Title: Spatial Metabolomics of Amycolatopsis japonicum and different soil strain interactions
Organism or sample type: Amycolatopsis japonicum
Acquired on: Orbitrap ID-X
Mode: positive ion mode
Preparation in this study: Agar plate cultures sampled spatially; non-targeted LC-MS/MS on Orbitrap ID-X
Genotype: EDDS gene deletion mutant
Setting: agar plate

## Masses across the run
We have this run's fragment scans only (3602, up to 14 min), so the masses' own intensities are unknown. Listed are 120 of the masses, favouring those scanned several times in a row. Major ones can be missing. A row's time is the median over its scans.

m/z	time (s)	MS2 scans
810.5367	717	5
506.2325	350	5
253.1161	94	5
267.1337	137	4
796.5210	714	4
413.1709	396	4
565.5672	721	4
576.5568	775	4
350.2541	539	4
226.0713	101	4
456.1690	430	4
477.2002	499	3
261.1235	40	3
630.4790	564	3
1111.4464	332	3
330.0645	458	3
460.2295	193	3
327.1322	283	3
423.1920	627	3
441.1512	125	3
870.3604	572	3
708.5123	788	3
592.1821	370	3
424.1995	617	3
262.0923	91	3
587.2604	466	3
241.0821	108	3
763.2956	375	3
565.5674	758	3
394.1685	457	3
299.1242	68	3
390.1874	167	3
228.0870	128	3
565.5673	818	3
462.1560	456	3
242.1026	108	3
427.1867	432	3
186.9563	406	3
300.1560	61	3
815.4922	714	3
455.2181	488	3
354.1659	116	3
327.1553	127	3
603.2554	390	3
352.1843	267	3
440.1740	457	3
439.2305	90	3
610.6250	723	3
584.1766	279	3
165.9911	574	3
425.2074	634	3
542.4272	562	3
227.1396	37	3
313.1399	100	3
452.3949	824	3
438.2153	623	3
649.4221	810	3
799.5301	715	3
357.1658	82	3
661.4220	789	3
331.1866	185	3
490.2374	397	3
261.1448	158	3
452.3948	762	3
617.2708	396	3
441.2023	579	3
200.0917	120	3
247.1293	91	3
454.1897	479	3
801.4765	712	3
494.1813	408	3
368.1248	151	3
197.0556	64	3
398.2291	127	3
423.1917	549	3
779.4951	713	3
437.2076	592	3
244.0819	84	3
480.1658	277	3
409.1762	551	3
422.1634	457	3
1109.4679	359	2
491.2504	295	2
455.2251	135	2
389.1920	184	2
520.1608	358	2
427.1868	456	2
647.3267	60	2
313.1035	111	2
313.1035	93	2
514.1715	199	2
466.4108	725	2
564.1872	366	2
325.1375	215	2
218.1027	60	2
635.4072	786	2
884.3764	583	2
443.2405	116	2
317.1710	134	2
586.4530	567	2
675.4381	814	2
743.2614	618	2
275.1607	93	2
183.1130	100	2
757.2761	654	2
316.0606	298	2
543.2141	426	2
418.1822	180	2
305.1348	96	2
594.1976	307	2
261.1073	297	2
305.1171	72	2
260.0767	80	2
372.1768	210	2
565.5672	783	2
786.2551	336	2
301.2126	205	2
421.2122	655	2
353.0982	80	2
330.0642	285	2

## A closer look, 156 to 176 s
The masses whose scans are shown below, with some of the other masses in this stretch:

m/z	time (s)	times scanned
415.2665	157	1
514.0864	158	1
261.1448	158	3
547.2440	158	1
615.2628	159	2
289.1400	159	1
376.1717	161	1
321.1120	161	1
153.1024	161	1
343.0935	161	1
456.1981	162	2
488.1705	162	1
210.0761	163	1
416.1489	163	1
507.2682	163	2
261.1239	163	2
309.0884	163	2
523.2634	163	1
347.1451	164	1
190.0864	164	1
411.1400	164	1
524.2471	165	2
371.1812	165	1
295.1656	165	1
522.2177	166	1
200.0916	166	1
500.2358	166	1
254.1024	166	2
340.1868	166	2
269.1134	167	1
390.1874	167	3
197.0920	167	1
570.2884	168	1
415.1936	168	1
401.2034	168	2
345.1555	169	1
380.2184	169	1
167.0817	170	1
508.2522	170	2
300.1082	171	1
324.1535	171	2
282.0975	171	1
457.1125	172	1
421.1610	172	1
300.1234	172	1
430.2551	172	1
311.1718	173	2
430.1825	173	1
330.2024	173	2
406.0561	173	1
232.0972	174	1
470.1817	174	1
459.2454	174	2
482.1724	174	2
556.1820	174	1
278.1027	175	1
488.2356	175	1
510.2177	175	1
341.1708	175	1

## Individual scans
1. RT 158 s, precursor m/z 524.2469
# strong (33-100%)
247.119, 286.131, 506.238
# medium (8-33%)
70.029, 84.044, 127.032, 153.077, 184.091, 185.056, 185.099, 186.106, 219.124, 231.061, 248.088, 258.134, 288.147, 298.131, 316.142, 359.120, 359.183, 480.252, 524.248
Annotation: Small ions: 153.077 C6H9N4O+, 84.044 C4H6NO+, 70.029 C3H4NO+. Commonly read as 84.044 (glutamate or glutamine fragment), though other structures fit. Formula: undetermined. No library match.

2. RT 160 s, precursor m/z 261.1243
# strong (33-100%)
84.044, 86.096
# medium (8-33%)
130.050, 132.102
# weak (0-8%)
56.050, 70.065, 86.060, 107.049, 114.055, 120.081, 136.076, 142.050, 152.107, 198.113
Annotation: [M+H]+ of C14H16N2O3; probably cyclo(tyrosyl-prolyl), O=C1NC(Cc2ccc(O)cc2)C(=O)N2CCCC12 or a near isomer. Class: Carboxylic acids and derivatives.
Assigned peaks: 70.065: C4H8N+; 84.044: C4H6NO+; 86.060: C4H8NO+; 86.096: C5H12N+; 130.050: C5H8NO3+

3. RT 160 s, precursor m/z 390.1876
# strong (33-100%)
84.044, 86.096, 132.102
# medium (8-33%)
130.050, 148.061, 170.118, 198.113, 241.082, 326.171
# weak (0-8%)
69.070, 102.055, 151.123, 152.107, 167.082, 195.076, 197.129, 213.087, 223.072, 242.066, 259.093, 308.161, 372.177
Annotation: Likely formula C16H27N3O8 ([M+H]+, ion C16H28N3O8+). Class: Carboxylic acids and derivatives.
Assigned peaks: 69.070: C5H9+; 84.044: C4H6NO+; 86.096: C5H12N+; 102.055: C4H8NO2+; 130.050: C5H8NO3+; 132.102: C6H14NO2+; 148.061: C5H10NO4+; 152.107: C9H14NO+; 170.118: C9H16NO2+; 195.076: C9H11N2O3+; 197.129: C10H17N2O2+; 198.113: C10H16NO3+; 241.082: C10H13N2O5+; 259.093: C10H15N2O6+; 308.161: C15H22N3O4+; 326.171: C15H24N3O5+ loss of CH2O2 + H2O; 372.177: C16H26N3O7+ loss of H2O

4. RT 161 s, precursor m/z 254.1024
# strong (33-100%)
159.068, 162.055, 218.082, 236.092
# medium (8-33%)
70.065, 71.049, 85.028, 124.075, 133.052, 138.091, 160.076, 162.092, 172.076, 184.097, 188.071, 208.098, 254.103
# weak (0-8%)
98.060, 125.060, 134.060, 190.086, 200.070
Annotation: Likely formula C12H15NO5 ([M+H]+, ion C12H16NO5+).
Assigned peaks: 70.065: C4H8N+; 71.049: C4H7O+; 85.028: C4H5O2+; 98.060: C5H8NO+; 124.075: C7H10NO+; 125.060: C7H9O2+; 133.052: C8H7NO+•; 134.060: C8H8NO+; 138.091: C8H12NO+; 159.068: C10H9NO+•; 160.076: C10H10NO+ loss of C2H6O4; 162.055: C9H8NO2+ loss of C3H8O3; 162.092: C10H12NO+ loss of C2H4O4; 172.076: C11H10NO+; 184.097: C9H14NO3+ loss of C3H2O2; 188.071: C11H10NO2+; 190.086: C11H12NO2+ loss of CH2O2 + H2O; 200.070: C12H10NO2+ loss of 3 H2O; 208.098: C11H14NO3+ loss of CH2O2; 218.082: C12H12NO3+ loss of 2 H2O; 236.092: C12H14NO4+ loss of H2O; 254.103: C12H16NO5+ precursor

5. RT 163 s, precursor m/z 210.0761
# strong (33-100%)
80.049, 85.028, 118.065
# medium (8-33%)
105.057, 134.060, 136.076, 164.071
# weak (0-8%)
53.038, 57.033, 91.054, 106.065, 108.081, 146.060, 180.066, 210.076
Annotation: Ion formula C10H12NO4+; adduct and structure open.
Assigned peaks: 57.033: C3H5O+; 80.049: C5H6N+; 85.028: C4H5O2+; 106.065: C7H8N+; 118.065: C8H8N+ loss of C2H4O4; 134.060: C8H8NO+ loss of C2H4O3; 136.076: C8H10NO+ loss of C2H2O3; 164.071: C9H10NO2+ loss of CH2O2; 180.066: C9H10NO3+ loss of CH2O; 210.076: C10H12NO4+ precursor

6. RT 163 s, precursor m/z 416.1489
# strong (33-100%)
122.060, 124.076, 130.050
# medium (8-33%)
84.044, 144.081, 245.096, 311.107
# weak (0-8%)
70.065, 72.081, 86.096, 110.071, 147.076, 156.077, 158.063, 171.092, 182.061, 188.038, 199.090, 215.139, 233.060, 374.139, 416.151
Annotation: Ranked ion formulas (unconfirmed): C17H26N3O7S+ 0.80; C20H23ClN5O3+ 0.15. The first would be C17H25N3O7S as [M+H]+. Assuming C17H26N3O7S+: peaks explained: 245.096 C10H17N2O3S+, 171.092 C11H11N2+, 147.076 C5H11N2O3+, 144.081 C10H10N+, 130.050 C5H8NO3+, 124.076 C7H10NO+, 122.060 C7H8NO+, 110.071 C5H8N3+, 84.044 C4H6NO+, 70.065 C4H8N+. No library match.

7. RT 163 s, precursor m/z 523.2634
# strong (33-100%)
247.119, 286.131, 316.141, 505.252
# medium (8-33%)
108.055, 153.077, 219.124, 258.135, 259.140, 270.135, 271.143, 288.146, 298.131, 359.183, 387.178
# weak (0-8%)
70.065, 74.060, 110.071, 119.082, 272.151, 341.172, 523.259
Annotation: Losses from the precursor: H2O to 505.252. Small ions: 153.077 C6H9N4O+, 110.071 C5H8N3+, 108.055 C5H6N3+, 74.060 C3H8NO+, 70.065 C4H8N+. Ranked ion formulas (unconfirmed): C22H35N8O7+ 0.08. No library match.

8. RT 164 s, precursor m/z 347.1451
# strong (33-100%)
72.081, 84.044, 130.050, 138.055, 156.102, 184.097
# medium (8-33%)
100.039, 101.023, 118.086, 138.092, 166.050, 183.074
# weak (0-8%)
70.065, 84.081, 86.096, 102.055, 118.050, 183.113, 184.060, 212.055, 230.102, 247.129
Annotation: Likely formula C14H22N2O8 ([M+H]+, ion C14H23N2O8+). Class: Carboxylic acids and derivatives.
Possible structures for C14H22N2O8 [M+H]+ (probability): CC(C)C(NC(=O)CCC(NC(=O)CCC(=O)O)C(=O)O)C(=O)O (in silico) (21%); other (79%)
Assigned peaks: 72.081: C4H10N+; 84.044: C4H6NO+; 100.039: C4H6NO2+; 101.023: C4H5O3+; 102.055: C4H8NO2+; 118.050: C4H8NO3+; 118.086: C5H12NO2+; 130.050: C5H8NO3+; 138.055: C7H8NO2+; 138.092: C8H12NO+; 156.102: C8H14NO2+; 166.050: C8H8NO3+; 184.060: C8H10NO4+; 184.097: C9H14NO3+; 212.055: C9H10NO5+; 230.102: C10H16NO5+

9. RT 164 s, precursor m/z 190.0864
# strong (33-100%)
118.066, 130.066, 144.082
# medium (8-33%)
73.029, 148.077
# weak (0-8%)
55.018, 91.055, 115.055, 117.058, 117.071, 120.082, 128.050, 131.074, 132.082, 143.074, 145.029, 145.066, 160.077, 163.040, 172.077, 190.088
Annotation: Ion formula C11H12NO2+; adduct and structure open. Another ion of the same compound would help confirm this.
Assigned peaks: 73.029: C3H5O2+; 117.071: C9H9+ loss of C2H3NO2; 118.066: C8H8N+ loss of C3H4O2; 120.082: C8H10N+ loss of C3H2O2; 130.066: C9H8N+ loss of C2H4O2; 190.088: C11H12NO2+ precursor

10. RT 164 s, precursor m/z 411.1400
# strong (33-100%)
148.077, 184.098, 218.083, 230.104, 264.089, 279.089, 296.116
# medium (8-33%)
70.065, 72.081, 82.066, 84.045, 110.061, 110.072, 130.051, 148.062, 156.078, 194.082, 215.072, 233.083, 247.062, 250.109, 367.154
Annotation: Small ions: 148.062 C6H6N5+, 110.061 C6H8NO+, 84.045 C4H6NO+, 82.066 C5H8N+, 72.081 C4H10N+, 70.065 C4H8N+. Commonly read as 84.045 (glutamate or glutamine fragment), 70.065 (proline immonium), though other structures fit. Formula: undetermined. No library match.

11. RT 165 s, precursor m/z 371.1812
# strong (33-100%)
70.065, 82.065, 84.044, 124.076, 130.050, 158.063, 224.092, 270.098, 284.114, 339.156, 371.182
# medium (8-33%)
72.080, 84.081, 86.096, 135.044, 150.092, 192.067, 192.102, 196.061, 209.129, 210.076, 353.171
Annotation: Tentative composition C17H27N2O7+.
Assigned peaks: 70.065: C4H8N+; 72.080: C4H10N+; 82.065: C5H8N+; 84.044: C4H6NO+; 84.081: C5H10N+; 86.096: C5H12N+; 124.076: C7H10NO+; 130.050: C5H8NO3+; 135.044: C8H7O2+; 150.092: C9H12NO+; 192.102: C11H14NO2+; 196.061: C9H10NO4+; 209.129: C11H17N2O2+; 210.076: C10H12NO4+; 224.092: C11H14NO4+; 270.098: C12H16NO6+; 284.114: C13H18NO6+ loss of C4H9NO; 339.156: C16H23N2O6+ loss of CH4O; 353.171: C17H25N2O6+ loss of H2O; 371.182: C17H27N2O7+ precursor

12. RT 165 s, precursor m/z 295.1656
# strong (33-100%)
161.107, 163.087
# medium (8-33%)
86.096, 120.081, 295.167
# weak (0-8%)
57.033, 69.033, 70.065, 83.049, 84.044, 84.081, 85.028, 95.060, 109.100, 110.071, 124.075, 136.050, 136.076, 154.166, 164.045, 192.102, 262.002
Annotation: Tentative composition C15H23N2O4+.
Assigned peaks: 57.033: C3H5O+; 84.044: C4H6NO+; 84.081: C5H10N+; 86.096: C5H12N+; 95.060: C5H7N2+; 120.081: C8H10N+; 161.107: C10H13N2+; 163.087: C9H11N2O+; 295.167: C15H23N2O4+ precursor

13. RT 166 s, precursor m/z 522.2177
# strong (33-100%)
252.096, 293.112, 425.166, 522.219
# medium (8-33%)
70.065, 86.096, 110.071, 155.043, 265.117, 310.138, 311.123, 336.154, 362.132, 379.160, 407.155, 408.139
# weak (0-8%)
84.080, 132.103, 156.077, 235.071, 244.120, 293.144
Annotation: Likely formula C21H33N5O9 ([M+Na]+, ion C21H33N5NaO9+). Class: Carboxylic acids and derivatives. Another ion of the same compound would help confirm this.
Assigned peaks: 70.065: C4H8N+; 84.080: C5H10N+; 86.096: C5H12N+; 110.071: C5H8N3+; 132.103: C6H14NO2+; 155.043: C4H8N2NaO3+; 156.077: C6H10N3O2+; 235.071: C11H11N2O4+; 252.096: C9H15N3NaO4+; 265.117: C11H15N5O3+•; 293.112: C12H15N5O4+•; 310.138: C12H21N3NaO5+; 362.132: C15H21N3NaO6+; 379.160: C15H24N4NaO6+; 408.139: C18H22N3O8+; 522.219: C21H33N5NaO9+ precursor

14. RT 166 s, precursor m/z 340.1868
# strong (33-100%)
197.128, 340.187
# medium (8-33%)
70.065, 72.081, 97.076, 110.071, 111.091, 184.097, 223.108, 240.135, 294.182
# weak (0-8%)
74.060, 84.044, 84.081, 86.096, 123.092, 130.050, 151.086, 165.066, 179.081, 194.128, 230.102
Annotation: Ion formula C16H26N3O5+; adduct and structure open. Another ion of the same compound would help confirm this.
Assigned peaks: 70.065: C4H8N+; 72.081: C4H10N+; 84.044: C4H6NO+; 84.081: C5H10N+; 86.096: C5H12N+; 97.076: C5H9N2+; 110.071: C5H8N3+; 111.091: C6H11N2+; 130.050: C5H8NO3+; 165.066: C8H9N2O2+; 179.081: C9H11N2O2+; 184.097: C9H14NO3+; 194.128: C10H16N3O+; 197.128: C10H17N2O2+; 223.108: C11H15N2O3+; 230.102: C10H16NO5+; 240.135: C11H18N3O3+; 294.182: C15H24N3O3+ loss of CH2O2; 340.187: C16H26N3O5+ precursor

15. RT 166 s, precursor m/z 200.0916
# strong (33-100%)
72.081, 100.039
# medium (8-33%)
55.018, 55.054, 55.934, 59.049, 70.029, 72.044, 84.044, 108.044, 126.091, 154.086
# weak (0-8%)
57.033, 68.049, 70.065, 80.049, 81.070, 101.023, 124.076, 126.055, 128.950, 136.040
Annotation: Ion formula C9H14NO4+; adduct and structure open. Class: Carboxylic acids and derivatives.
Assigned peaks: 55.018: C3H3O+; 55.054: C4H7+; 59.049: C3H7O+; 70.029: C3H4NO+; 72.044: C3H6NO+; 72.081: C4H10N+; 80.049: C5H6N+; 84.044: C4H6NO+; 100.039: C4H6NO2+; 108.044: C6H6NO+ loss of C3H8O3; 124.076: C7H10NO+ loss of C2H4O3; 126.055: C6H8NO2+ loss of C3H6O2; 126.091: C7H12NO+ loss of C2H2O3; 136.040: C7H6NO2+; 154.086: C8H12NO2+ loss of CH2O2

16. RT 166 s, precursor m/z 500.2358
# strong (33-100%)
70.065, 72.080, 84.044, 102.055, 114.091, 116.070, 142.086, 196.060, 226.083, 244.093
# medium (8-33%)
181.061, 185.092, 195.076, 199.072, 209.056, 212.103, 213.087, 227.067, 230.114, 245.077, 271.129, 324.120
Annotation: Comes out with scan 13, and together they fit one molecule, C21H33N5O9, as [M+Na]+ there and [M+H]+ here. That would make the ion C21H34N5O9+.
Possible structures for C21H33N5O9 [M+H]+ (probability): CC(=O)NC(C(=O)NC(CCC(=O)O)C(=O)NC(CC(N)=O)C(=O)N1CCCC1C(=O)O)C(C)C (in silico) (16%); other (84%)
Assigned peaks: 70.065: C4H8N+; 72.080: C4H10N+; 84.044: C4H6NO+; 102.055: C4H8NO2+; 114.091: C6H12NO+; 116.070: C5H10NO2+; 142.086: C7H12NO2+; 181.061: C8H9N2O3+; 185.092: C8H13N2O3+; 195.076: C9H11N2O3+; 196.060: C9H10NO4+; 199.072: C8H11N2O4+; 209.056: C9H9N2O4+; 212.103: C9H14N3O3+; 213.087: C9H13N2O4+; 226.083: C9H12N3O4+; 227.067: C9H11N2O5+; 230.114: C9H16N3O4+; 244.093: C9H14N3O5+; 245.077: C9H13N2O6+; 271.129: C12H19N2O5+

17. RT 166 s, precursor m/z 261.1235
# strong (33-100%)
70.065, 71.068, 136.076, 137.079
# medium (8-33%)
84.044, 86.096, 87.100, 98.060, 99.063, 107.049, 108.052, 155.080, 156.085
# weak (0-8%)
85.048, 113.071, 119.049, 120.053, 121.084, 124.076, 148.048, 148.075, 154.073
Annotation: cyclo(tyrosyl-prolyl), O=C1NC(Cc2ccc(O)cc2)C(=O)N2CCCC12 or a close isomer (C14H16N2O3, [M+H]+). Class: Carboxylic acids and derivatives.
Possible structures for C14H16N2O3 [M+H]+ (probability): cyclo(tyrosyl-prolyl), O=C1NC(Cc2ccc(O)cc2)C(=O)N2CCCC12 (40%); O=C1NC2CCCN(C2=O)C1Cc1ccc(O)cc1 (4%); other (56%)
Assigned peaks: 70.065: C4H8N+; 84.044: C4H6NO+; 86.096: C5H12N+; 98.060: C5H8NO+; 107.049: C7H7O+; 113.071: C5H9N2O+; 119.049: C8H7O+; 124.076: C7H10NO+; 136.076: C8H10NO+

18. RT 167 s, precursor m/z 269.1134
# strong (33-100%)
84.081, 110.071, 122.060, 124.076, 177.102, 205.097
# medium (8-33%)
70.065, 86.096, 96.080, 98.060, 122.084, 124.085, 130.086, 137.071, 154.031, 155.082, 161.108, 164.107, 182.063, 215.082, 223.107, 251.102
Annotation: Likely formula C12H16N2O5 ([M+H]+, ion C12H17N2O5+).
Assigned peaks: 70.065: C4H8N+; 84.081: C5H10N+; 86.096: C5H12N+; 96.080: C6H10N+; 98.060: C5H8NO+; 122.060: C7H8NO+; 122.084: C7H10N2+•; 124.076: C7H10NO+; 130.086: C6H12NO2+; 137.071: C7H9N2O+; 155.082: C7H11N2O2+; 161.108: C10H13N2+; 164.107: C10H14NO+; 177.102: C10H13N2O+ loss of C2H4O4; 205.097: C11H13N2O2+ loss of CH2O2 + H2O; 215.082: C12H11N2O2+ loss of 3 H2O; 223.107: C11H15N2O3+ loss of CH2O2; 251.102: C12H15N2O4+ loss of H2O

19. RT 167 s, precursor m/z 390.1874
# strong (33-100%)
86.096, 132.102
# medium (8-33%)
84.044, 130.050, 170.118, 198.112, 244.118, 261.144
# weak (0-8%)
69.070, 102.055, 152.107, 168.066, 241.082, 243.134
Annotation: Likely formula C16H27N3O8 ([M+H]+, ion C16H28N3O8+). Class: Carboxylic acids and derivatives.
Possible structures for C16H27N3O8 [M+H]+ (probability): CC(C)CC(NC(=O)CCC(NC(=O)CCC(N)C(=O)O)C(=O)O)C(=O)O (in silico) (19%); other (81%)
Assigned peaks: 69.070: C5H9+; 84.044: C4H6NO+; 86.096: C5H12N+; 102.055: C4H8NO2+; 130.050: C5H8NO3+; 132.102: C6H14NO2+; 170.118: C9H16NO2+; 198.112: C10H16NO3+; 241.082: C10H13N2O5+; 244.118: C11H18NO5+; 261.144: C11H21N2O5+

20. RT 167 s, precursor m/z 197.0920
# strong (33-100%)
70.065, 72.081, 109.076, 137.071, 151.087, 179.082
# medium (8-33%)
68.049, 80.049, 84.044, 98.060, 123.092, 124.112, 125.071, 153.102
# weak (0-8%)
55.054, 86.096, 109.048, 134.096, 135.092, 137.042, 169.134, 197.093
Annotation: Ion formula C9H13N2O3+; adduct and structure open.
Assigned peaks: 55.054: C4H7+; 68.049: C4H6N+; 70.065: C4H8N+; 72.081: C4H10N+; 80.049: C5H6N+; 84.044: C4H6NO+; 98.060: C5H8NO+ loss of C4H5NO2; 109.076: C6H9N2+ loss of C3H4O3; 123.092: C7H11N2+ loss of C2H2O3; 125.071: C6H9N2O+ loss of C3H4O2; 135.092: C8H11N2+ loss of CH2O3; 137.071: C7H9N2O+ loss of C2H4O2; 151.087: C8H11N2O+ loss of CH2O2; 153.102: C8H13N2O+ loss of CO2; 179.082: C9H11N2O2+ loss of H2O; 197.093: C9H13N2O3+ precursor

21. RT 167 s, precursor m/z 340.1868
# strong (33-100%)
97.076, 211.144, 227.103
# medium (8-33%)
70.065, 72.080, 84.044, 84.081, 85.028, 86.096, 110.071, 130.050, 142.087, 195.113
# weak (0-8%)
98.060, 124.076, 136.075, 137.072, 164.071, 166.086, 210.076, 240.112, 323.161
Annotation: Ion formula C16H26N3O5+; adduct and structure open.
Assigned peaks: 70.065: C4H8N+; 72.080: C4H10N+; 84.044: C4H6NO+; 84.081: C5H10N+; 85.028: C4H5O2+; 86.096: C5H12N+; 97.076: C5H9N2+; 98.060: C5H8NO+; 110.071: C5H8N3+; 124.076: C7H10NO+; 130.050: C5H8NO3+; 136.075: C8H10NO+; 137.072: C7H9N2O+; 142.087: C7H12NO2+; 164.071: C9H10NO2+; 166.086: C9H12NO2+; 195.113: C10H15N2O2+; 210.076: C10H12NO4+; 211.144: C11H19N2O2+; 227.103: C10H15N2O4+; 240.112: C14H14N3O+; 323.161: C16H23N2O5+ loss of NH3

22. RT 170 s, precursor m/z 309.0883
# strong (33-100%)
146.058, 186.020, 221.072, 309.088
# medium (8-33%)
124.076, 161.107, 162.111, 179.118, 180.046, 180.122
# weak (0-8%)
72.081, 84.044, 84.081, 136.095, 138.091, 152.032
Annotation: Losses from the precursor: C5H7NO3 to 180.046. Small ions: 124.076 C7H10NO+. Formula: undetermined. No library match.

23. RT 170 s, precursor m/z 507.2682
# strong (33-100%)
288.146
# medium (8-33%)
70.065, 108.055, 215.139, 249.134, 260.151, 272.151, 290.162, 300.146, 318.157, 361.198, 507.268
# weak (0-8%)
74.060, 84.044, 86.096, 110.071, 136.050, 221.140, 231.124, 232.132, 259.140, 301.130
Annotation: Small ions: 110.071 C5H8N3+, 108.055 C5H6N3+, 86.096 C5H12N+, 74.060 C3H8NO+, 70.065 C4H8N+. Formula: undetermined. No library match.

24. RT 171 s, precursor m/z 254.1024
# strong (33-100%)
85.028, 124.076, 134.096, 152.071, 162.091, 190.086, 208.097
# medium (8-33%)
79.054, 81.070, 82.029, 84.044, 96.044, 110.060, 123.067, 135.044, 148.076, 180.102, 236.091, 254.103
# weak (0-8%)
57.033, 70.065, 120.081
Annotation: Ion formula C12H16NO5+; adduct and structure open.
Assigned peaks: 57.033: C3H5O+; 70.065: C4H8N+; 79.054: C6H7+; 81.070: C6H9+; 82.029: C4H4NO+; 84.044: C4H6NO+; 85.028: C4H5O2+; 96.044: C5H6NO+; 110.060: C6H8NO+; 120.081: C8H10N+; 123.067: C7H9NO+•; 124.076: C7H10NO+; 134.096: C9H12N+; 135.044: C8H7O2+; 148.076: C9H10NO+; 152.071: C8H10NO2+; 162.091: C10H12NO+ loss of C2H4O4; 180.102: C10H14NO2+ loss of C2H2O3; 190.086: C11H12NO2+ loss of CH2O2 + H2O; 208.097: C11H14NO3+ loss of CH2O2; 236.091: C12H14NO4+ loss of H2O; 254.103: C12H16NO5+ precursor

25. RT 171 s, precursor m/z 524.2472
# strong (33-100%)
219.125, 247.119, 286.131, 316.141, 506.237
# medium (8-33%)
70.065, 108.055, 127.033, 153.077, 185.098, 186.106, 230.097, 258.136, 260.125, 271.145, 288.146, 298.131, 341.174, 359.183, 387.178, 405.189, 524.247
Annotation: Small ions: 153.077 C6H9N4O+, 108.055 C5H6N3+, 70.065 C4H8N+. Formula: undetermined. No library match.

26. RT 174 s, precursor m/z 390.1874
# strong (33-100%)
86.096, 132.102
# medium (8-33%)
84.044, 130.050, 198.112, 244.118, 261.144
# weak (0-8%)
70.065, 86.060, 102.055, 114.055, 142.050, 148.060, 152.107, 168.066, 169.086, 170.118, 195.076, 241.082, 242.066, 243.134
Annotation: Likely formula C16H27N3O8 ([M+H]+, ion C16H28N3O8+). Class: Carboxylic acids and derivatives.
Possible structures for C16H27N3O8 [M+H]+ (probability): CC(C)CC(NC(=O)CCC(NC(=O)CCC(N)C(=O)O)C(=O)O)C(=O)O (in silico) (19%); other (81%)
Assigned peaks: 84.044: C4H6NO+; 86.060: C4H8NO+; 86.096: C5H12N+; 102.055: C4H8NO2+; 130.050: C5H8NO3+; 132.102: C6H14NO2+; 142.050: C6H8NO3+; 152.107: C9H14NO+; 198.112: C10H16NO3+; 241.082: C10H13N2O5+; 244.118: C11H18NO5+; 261.144: C11H21N2O5+

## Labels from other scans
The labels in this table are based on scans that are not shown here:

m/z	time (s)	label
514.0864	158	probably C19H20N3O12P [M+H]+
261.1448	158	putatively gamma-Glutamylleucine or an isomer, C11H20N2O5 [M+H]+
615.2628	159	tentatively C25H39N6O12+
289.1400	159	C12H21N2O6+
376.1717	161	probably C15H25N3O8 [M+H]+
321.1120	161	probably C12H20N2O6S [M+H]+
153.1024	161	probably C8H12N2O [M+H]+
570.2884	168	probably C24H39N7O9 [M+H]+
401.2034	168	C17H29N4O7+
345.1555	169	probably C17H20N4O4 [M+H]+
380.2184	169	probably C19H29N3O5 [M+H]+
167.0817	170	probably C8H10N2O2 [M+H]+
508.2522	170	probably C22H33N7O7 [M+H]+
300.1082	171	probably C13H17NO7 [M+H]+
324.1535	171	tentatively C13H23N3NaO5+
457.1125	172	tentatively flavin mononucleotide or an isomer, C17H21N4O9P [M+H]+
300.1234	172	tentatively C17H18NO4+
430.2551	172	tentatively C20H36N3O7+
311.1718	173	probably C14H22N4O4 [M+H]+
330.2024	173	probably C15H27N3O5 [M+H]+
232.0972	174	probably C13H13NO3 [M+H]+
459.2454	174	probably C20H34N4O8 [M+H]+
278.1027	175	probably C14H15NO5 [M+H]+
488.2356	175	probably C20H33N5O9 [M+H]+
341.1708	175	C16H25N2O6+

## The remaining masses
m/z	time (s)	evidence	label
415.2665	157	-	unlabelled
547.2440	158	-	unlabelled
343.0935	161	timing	probably [M+Na]+ of the molecule that gives 321.1120 (C12H20N2O6S)
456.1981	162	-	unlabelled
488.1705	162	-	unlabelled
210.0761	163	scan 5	C10H12NO4+
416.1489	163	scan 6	unlabelled
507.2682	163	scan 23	unlabelled
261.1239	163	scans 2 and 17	likely cyclo(tyrosyl-prolyl) or an isomer, C14H16N2O3 [M+H]+
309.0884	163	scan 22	unlabelled
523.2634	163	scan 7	unlabelled
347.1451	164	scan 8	probably C14H22N2O8 [M+H]+
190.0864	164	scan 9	probably C11H12NO2+
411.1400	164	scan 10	unlabelled
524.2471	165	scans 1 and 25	unlabelled
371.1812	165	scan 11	tentatively C17H27N2O7+
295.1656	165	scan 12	tentatively C15H23N2O4+
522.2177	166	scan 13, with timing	probably [M+Na]+ of the molecule that gives 500.2358 (C21H33N5O9)
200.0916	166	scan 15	C9H14NO4+
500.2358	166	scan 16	probably C21H33N5O9 [M+H]+
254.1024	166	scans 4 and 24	probably C12H15NO5 [M+H]+
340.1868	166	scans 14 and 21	probably C16H26N3O5+
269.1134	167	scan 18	probably C12H16N2O5 [M+H]+
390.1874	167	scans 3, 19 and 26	probably C16H27N3O8 [M+H]+
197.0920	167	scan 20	C9H13N2O3+
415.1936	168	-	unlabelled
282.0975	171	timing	probably [M+H-H2O]+ of the molecule that gives 300.1082 (C13H17NO7)
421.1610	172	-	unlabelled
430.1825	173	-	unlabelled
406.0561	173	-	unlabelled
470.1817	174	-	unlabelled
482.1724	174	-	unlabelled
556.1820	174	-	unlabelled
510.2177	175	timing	probably [M+Na]+ of the molecule that gives 488.2356 (C20H33N5O9)

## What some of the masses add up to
- At 161 s, 2 masses probably come from one molecule, C12H20N2O6S: 321.1120 [M+H]+ and 343.0935 [M+Na]+.
- At 166 s, 2 masses probably come from one molecule, C21H33N5O9: 500.2358 [M+H]+ and 522.2177 [M+Na]+.
- At 171 s, 2 masses probably come from one molecule, C13H17NO7: 300.1082 [M+H]+ and 282.0975 [M+H-H2O]+.
- At 175 s, 2 masses probably come from one molecule, C20H33N5O9: 488.2356 [M+H]+ and 510.2177 [M+Na]+.